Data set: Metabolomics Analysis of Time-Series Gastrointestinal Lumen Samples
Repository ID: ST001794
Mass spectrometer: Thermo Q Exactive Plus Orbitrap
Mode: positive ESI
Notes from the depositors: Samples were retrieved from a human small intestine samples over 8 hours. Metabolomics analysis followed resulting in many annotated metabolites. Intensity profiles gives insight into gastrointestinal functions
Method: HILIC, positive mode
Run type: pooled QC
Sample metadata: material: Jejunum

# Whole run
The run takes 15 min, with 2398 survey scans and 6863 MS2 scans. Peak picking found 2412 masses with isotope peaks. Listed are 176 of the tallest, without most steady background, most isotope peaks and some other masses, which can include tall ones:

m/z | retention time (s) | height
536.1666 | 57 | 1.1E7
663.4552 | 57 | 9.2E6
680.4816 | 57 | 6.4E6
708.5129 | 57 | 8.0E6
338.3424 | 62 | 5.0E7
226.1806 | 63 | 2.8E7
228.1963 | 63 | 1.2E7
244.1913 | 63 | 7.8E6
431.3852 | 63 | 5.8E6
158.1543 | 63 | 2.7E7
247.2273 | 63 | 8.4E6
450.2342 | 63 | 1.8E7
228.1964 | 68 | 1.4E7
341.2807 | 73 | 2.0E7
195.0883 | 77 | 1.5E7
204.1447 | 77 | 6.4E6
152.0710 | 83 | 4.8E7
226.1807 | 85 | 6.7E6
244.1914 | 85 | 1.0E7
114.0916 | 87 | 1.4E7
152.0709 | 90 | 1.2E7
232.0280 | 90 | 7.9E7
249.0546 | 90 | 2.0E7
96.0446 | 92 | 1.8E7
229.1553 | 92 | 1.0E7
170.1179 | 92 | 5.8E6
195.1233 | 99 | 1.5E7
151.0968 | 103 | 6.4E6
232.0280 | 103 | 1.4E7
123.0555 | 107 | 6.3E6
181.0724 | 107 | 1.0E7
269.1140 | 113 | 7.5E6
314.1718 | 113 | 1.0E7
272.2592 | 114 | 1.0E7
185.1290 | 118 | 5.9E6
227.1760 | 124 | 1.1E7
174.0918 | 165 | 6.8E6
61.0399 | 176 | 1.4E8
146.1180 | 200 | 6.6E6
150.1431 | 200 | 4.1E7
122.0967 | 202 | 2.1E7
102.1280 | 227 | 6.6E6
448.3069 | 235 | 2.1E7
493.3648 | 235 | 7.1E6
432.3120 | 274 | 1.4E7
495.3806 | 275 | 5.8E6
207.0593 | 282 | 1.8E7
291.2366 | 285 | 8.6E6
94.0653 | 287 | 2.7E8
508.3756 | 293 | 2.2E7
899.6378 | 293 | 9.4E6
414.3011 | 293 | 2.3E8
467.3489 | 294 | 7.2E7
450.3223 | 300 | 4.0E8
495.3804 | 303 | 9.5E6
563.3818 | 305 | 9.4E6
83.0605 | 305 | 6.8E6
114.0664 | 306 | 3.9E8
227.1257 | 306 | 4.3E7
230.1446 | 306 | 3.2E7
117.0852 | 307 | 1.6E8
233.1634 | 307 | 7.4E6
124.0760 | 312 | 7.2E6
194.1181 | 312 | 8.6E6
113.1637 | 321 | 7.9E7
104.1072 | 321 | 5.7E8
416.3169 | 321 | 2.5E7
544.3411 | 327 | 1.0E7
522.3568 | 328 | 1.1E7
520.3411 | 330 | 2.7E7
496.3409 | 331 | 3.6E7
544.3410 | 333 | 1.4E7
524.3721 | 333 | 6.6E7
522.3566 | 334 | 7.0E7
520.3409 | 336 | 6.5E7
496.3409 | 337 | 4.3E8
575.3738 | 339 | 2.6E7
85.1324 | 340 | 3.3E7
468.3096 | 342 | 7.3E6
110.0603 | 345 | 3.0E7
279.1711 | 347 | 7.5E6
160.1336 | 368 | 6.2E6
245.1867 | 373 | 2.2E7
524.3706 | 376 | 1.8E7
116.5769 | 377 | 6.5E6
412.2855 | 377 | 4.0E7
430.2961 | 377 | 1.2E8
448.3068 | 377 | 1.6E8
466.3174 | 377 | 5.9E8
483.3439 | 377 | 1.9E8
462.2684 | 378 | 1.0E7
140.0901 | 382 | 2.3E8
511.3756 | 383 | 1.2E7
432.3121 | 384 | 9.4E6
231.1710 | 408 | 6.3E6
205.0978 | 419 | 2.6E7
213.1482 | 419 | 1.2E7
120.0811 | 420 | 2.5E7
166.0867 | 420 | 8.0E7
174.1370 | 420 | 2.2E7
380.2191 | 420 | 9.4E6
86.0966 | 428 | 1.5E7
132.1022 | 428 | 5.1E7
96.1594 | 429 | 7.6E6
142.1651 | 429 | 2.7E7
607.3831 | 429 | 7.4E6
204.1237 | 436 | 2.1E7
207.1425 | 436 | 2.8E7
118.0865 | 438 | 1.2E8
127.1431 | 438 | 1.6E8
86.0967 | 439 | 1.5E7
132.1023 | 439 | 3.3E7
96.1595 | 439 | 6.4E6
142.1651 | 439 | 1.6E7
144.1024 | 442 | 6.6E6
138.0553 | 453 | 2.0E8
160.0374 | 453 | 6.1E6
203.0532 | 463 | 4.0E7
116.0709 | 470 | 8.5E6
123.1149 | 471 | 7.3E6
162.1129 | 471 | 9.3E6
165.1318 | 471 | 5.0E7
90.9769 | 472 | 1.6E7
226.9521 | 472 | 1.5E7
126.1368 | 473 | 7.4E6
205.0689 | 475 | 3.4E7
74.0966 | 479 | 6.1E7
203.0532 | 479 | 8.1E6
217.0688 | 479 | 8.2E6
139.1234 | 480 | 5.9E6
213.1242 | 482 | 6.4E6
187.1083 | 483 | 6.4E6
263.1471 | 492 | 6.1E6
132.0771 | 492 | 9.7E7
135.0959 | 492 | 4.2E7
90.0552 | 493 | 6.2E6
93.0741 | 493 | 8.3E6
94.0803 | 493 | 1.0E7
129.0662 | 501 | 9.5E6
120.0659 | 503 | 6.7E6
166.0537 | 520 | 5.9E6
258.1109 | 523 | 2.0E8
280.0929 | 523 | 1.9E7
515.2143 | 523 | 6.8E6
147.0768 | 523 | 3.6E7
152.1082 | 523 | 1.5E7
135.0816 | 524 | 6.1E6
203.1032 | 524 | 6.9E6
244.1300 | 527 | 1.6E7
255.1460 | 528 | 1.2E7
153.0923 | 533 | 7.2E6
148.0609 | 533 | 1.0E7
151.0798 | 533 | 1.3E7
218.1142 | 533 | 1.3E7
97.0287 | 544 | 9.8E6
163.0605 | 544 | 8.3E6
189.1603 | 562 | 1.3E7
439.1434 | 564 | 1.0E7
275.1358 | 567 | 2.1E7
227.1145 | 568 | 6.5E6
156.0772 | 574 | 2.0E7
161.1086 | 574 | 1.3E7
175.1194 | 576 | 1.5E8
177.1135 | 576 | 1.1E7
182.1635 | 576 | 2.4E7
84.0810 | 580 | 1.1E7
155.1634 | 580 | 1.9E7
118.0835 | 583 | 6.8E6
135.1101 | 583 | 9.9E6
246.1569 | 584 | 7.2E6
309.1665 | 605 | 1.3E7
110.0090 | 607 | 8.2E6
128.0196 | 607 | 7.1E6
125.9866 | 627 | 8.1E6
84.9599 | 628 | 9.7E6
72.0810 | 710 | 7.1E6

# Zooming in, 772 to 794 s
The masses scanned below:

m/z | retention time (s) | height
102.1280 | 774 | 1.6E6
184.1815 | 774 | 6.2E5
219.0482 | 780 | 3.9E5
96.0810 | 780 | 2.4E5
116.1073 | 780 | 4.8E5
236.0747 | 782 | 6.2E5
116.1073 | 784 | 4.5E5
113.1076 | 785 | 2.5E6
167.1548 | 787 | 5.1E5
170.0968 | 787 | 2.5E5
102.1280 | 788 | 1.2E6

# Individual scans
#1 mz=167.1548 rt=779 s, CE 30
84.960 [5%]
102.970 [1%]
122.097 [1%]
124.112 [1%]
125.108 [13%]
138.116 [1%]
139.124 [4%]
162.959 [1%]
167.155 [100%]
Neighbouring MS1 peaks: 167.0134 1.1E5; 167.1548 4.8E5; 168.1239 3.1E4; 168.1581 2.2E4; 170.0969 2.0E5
The ion is C10H19N2+.
Fragment ions:
- 122.097 C8H12N+ (C2H7N lost)
- 124.112 C8H14N+ (C2H5N lost)
- 125.108 C7H13N2+ (C3H6 lost)
- 139.124 C8H15N2+ (C2H4 lost)
- 167.155 C10H19N2+ (precursor)

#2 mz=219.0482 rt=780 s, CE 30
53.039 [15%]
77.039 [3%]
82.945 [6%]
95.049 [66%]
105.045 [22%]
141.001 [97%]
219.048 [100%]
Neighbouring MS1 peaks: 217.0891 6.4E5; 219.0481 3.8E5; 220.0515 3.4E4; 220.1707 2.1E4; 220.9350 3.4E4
Likely formula C12H10O2S ([M+H]+, ion C12H11O2S+). Class: Benzene and substituted derivatives.
Structure candidates for C12H10O2S [M+H]+, most likely first:
- 0.47 Diphenylsulfone, O=S(=O)(c1ccccc1)c1ccccc1
- 0.53 something else
Fragment ions:
- 53.039 C4H5+
- 95.049 C6H7O+
- 141.001 C6H5O2S+ (C6H6 lost)
- 219.048 C12H11O2S+ (precursor)

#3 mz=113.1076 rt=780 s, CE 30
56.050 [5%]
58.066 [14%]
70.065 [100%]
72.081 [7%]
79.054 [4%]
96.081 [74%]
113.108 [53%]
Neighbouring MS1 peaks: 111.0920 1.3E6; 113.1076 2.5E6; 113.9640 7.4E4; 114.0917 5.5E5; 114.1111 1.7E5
The ion is C6H13N2+.
Fragment ions:
- 56.050 C3H6N+ (C3H7N lost)
- 58.066 C3H8N+ (C3H5N lost)
- 70.065 C4H8N+ (C2H5N lost)
- 72.081 C4H10N+ (C2H3N lost)
- 96.081 C6H10N+ (NH3 lost)
- 113.108 C6H13N2+ (precursor)

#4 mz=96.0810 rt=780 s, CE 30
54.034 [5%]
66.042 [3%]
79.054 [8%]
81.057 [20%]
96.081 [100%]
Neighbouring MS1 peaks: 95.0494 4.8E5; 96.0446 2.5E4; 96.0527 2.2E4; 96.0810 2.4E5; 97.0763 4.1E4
Likely formula C6H9N ([M+H]+, ion C6H10N+).
Structure candidates for C6H9N [M+H]+, most likely first:
- 0.47 2,5-Dimethyl-1H-pyrrole, Cc1ccc(C)[nH]1
- 0.06 2,4-dimethyl-1H-pyrrole, Cc1c[nH]c(C)c1
- 0.05 2,3-dimethyl-1H-pyrrole, Cc1cc[nH]c1C
- 0.03 3,4-dimethyl-1H-pyrrole, Cc1c[nH]cc1C
- 0.39 something else
Fragment ions:
- 54.034 C3H4N+ (C3H6 lost)
- 79.054 C6H7+ (NH3 lost)
- 96.081 C6H10N+ (precursor)

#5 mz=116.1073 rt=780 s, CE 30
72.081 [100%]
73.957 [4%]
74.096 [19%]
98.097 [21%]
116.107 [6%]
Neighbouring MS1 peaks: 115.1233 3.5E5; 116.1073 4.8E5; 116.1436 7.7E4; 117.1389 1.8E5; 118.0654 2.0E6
The ion is C6H14NO+.
Fragment ions:
- 72.081 C4H10N+ (C2H4O lost)
- 74.096 C4H12N+ (C2H2O lost)
- 98.097 C6H12N+ (H2O lost)
- 116.107 C6H14NO+ (precursor)

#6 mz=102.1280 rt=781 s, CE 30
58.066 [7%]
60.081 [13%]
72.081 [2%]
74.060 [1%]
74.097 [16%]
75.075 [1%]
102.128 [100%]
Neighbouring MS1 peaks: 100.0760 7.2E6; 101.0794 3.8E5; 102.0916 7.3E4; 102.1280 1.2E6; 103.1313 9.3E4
The ion is C6H16N+. Class: Organonitrogen compounds.
Fragment ions:
- 58.066 C3H8N+ (C3H8 lost)
- 60.081 C3H10N+ (C3H6 lost)
- 72.081 C4H10N+ (C2H6 lost)
- 74.097 C4H12N+ (C2H4 lost)
- 102.128 C6H16N+ (precursor)

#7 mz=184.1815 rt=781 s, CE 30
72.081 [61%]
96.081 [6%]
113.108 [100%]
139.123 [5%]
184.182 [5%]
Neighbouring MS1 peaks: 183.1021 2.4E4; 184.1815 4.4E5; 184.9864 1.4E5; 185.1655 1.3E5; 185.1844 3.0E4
The ion is C10H22N3+.
Fragment ions:
- 72.081 C4H10N+
- 96.081 C6H10N+ (C4H12N2 lost)
- 113.108 C6H13N2+ (C4H9N lost)
- 139.123 C8H15N2+ (C2H7N lost)
- 184.182 C10H22N3+ (precursor)

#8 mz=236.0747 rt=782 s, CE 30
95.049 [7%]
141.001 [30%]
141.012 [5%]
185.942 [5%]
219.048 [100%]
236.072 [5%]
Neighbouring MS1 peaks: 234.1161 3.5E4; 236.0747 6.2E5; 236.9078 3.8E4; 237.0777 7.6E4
C12H10O2S, seen as [M+NH4]+; assigned to Diphenylsulfone, O=S(=O)(c1ccccc1)c1ccccc1. Class: Benzene and substituted derivatives.
Structure candidates for C12H10O2S [M+NH4]+, most likely first:
- 0.95 Diphenylsulfone, O=S(=O)(c1ccccc1)c1ccccc1
- 0.05 something else
Fragment ions:
- 95.049 C6H7O+
- 141.001 C6H5O2S+ (piece *S(=O)(=O)c1ccccc1)
- 219.048 C12H11O2S+ (NH3 lost)

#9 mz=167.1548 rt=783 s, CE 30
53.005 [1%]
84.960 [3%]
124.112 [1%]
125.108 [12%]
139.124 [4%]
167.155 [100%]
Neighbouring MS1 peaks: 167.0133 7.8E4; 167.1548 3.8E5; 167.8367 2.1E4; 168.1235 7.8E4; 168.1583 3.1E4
The ion is C10H19N2+.
Fragment ions:
- 124.112 C8H14N+ (C2H5N lost)
- 125.108 C7H13N2+ (C3H6 lost)
- 139.124 C8H15N2+ (C2H4 lost)
- 167.155 C10H19N2+ (precursor)

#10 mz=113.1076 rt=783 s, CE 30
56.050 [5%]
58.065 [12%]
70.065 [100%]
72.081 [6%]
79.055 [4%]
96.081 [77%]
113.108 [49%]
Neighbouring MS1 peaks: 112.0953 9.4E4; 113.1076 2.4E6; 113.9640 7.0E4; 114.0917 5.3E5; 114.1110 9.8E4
The ion is C6H13N2+.
Fragment ions:
- 56.050 C3H6N+ (C3H7N lost)
- 58.065 C3H8N+ (C3H5N lost)
- 70.065 C4H8N+ (C2H5N lost)
- 72.081 C4H10N+ (C2H3N lost)
- 96.081 C6H10N+ (NH3 lost)
- 113.108 C6H13N2+ (precursor)

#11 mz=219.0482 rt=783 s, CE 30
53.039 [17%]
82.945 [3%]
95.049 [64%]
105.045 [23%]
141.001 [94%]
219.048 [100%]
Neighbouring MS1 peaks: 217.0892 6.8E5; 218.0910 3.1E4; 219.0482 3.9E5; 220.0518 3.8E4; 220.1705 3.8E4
Likely formula C12H10O2S ([M+H]+, ion C12H11O2S+). Class: Benzene and substituted derivatives.
Structure candidates for C12H10O2S [M+H]+, most likely first:
- 0.47 Diphenylsulfone, O=S(=O)(c1ccccc1)c1ccccc1
- 0.53 something else
Fragment ions:
- 53.039 C4H5+
- 95.049 C6H7O+
- 141.001 C6H5O2S+ (C6H6 lost)
- 219.048 C12H11O2S+ (precursor)

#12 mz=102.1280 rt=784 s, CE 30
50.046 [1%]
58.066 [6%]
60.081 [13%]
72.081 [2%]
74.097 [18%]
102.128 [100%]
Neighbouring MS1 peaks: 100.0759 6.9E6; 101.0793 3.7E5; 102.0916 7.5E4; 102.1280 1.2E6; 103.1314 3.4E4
The ion is C6H16N+. Class: Organonitrogen compounds.
Fragment ions:
- 58.066 C3H8N+ (C3H8 lost)
- 60.081 C3H10N+ (C3H6 lost)
- 72.081 C4H10N+ (C2H6 lost)
- 74.097 C4H12N+ (C2H4 lost)
- 102.128 C6H16N+ (precursor)

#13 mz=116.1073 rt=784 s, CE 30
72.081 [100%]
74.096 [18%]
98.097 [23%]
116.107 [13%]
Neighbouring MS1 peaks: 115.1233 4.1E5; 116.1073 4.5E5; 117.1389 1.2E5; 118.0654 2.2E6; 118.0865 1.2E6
The ion is C6H14NO+.
Fragment ions:
- 72.081 C4H10N+ (C2H4O lost)
- 74.096 C4H12N+ (C2H2O lost)
- 98.097 C6H12N+ (H2O lost)
- 116.107 C6H14NO+ (precursor)

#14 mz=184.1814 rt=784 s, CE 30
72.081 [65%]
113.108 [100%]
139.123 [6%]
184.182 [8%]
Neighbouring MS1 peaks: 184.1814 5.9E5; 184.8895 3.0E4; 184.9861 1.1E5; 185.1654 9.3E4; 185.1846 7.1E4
The ion is C10H22N3+.
Fragment ions:
- 72.081 C4H10N+
- 113.108 C6H13N2+ (C4H9N lost)
- 139.123 C8H15N2+ (C2H7N lost)
- 184.182 C10H22N3+ (precursor)

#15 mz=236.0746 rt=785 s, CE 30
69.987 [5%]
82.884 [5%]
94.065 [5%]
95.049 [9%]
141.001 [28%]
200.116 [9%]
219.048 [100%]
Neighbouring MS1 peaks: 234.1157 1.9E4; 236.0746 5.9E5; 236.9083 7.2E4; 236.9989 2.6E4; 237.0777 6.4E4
C12H10O2S, seen as [M+NH4]+; assigned to Diphenylsulfone, O=S(=O)(c1ccccc1)c1ccccc1. Class: Benzene and substituted derivatives.
Structure candidates for C12H10O2S [M+NH4]+, most likely first:
- 0.94 Diphenylsulfone, O=S(=O)(c1ccccc1)c1ccccc1
- 0.06 something else
Fragment ions:
- 95.049 C6H7O+
- 141.001 C6H5O2S+ (piece *S(=O)(=O)c1ccccc1)
- 219.048 C12H11O2S+ (NH3 lost)

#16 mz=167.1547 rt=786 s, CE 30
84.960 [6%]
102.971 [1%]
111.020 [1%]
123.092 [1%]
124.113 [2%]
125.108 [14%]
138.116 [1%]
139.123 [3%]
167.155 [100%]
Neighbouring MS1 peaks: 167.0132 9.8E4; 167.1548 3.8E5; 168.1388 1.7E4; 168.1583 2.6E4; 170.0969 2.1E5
The ion is C10H19N2+.
Fragment ions:
- 123.092 C7H11N2+ (C3H8 lost)
- 124.113 C8H14N+ (C2H5N lost)
- 125.108 C7H13N2+ (C3H6 lost)
- 139.123 C8H15N2+ (C2H4 lost)
- 167.155 C10H19N2+ (precursor)

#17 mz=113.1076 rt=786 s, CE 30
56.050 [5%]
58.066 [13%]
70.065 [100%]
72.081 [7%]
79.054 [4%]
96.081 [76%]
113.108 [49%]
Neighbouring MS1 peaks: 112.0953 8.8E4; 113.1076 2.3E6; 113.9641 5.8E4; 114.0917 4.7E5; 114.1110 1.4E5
The ion is C6H13N2+.
Fragment ions:
- 56.050 C3H6N+ (C3H7N lost)
- 58.066 C3H8N+ (C3H5N lost)
- 70.065 C4H8N+ (C2H5N lost)
- 72.081 C4H10N+ (C2H3N lost)
- 96.081 C6H10N+ (NH3 lost)
- 113.108 C6H13N2+ (precursor)

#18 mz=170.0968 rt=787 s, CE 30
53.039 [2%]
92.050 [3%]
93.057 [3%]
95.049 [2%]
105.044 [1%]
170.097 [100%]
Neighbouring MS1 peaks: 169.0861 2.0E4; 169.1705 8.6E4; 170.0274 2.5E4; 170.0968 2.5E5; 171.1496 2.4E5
The ion is C12H12N+. Class: Benzene and substituted derivatives.
Fragment ions:
- 53.039 C4H5+
- 92.050 C6H6N+ (C6H6 lost)
- 93.057 C6H7N+•
- 170.097 C12H12N+ (precursor)

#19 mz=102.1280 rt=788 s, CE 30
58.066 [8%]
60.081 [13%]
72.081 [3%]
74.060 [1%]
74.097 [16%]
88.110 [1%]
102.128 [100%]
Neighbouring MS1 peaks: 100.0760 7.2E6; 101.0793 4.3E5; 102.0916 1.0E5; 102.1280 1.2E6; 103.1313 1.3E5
The ion is C6H16N+. Class: Organonitrogen compounds.
Fragment ions:
- 58.066 C3H8N+ (C3H8 lost)
- 60.081 C3H10N+ (C3H6 lost)
- 72.081 C4H10N+ (C2H6 lost)
- 74.097 C4H12N+ (C2H4 lost)
- 102.128 C6H16N+ (precursor)

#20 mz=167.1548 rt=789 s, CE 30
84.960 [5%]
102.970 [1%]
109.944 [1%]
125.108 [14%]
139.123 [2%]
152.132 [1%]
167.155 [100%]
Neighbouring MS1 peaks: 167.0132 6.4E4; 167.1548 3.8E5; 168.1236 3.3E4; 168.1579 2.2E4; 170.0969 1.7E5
The ion is C10H19N2+.
Fragment ions:
- 125.108 C7H13N2+ (C3H6 lost)
- 139.123 C8H15N2+ (C2H4 lost)
- 167.155 C10H19N2+ (precursor)

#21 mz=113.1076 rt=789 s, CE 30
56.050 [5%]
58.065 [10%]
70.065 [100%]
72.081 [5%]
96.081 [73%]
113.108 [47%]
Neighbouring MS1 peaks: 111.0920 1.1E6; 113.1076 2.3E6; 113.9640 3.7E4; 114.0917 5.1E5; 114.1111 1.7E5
The ion is C6H13N2+.
Fragment ions:
- 56.050 C3H6N+ (C3H7N lost)
- 58.065 C3H8N+ (C3H5N lost)
- 70.065 C4H8N+ (C2H5N lost)
- 72.081 C4H10N+ (C2H3N lost)
- 96.081 C6H10N+ (NH3 lost)
- 113.108 C6H13N2+ (precursor)

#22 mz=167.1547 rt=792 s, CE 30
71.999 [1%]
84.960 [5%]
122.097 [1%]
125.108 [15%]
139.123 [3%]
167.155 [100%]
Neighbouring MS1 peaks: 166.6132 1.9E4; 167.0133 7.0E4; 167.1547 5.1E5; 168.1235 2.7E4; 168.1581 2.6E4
The ion is C10H19N2+.
Fragment ions:
- 122.097 C8H12N+ (C2H7N lost)
- 125.108 C7H13N2+ (C3H6 lost)
- 139.123 C8H15N2+ (C2H4 lost)
- 167.155 C10H19N2+ (precursor)

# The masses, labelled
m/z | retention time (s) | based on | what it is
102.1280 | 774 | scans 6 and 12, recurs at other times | C6H16N+ (perhaps background, or a peak's tail)
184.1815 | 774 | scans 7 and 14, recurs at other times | C10H22N3+ (perhaps background, or a peak's tail)
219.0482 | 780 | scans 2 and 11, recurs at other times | probably C12H10O2S [M+H]+ (perhaps background, or a peak's tail)
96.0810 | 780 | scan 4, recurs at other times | probably C6H9N [M+H]+ (perhaps background, or a peak's tail)
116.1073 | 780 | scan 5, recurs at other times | C6H14NO+ (perhaps background, or a peak's tail)
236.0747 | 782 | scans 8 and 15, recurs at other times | Diphenylsulfone, C12H10O2S [M+NH4]+, usually a lab contaminant (perhaps background, or a peak's tail)
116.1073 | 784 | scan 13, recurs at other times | C6H14NO+ (perhaps background, or a peak's tail)
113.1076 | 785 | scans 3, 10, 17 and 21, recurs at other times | C6H13N2+ (perhaps background, or a peak's tail)
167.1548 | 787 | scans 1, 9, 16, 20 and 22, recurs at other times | C10H19N2+ (perhaps background, or a peak's tail)
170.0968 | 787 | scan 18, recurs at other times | C12H12N+ (perhaps background, or a peak's tail)
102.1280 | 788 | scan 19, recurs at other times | C6H16N+ (perhaps background, or a peak's tail)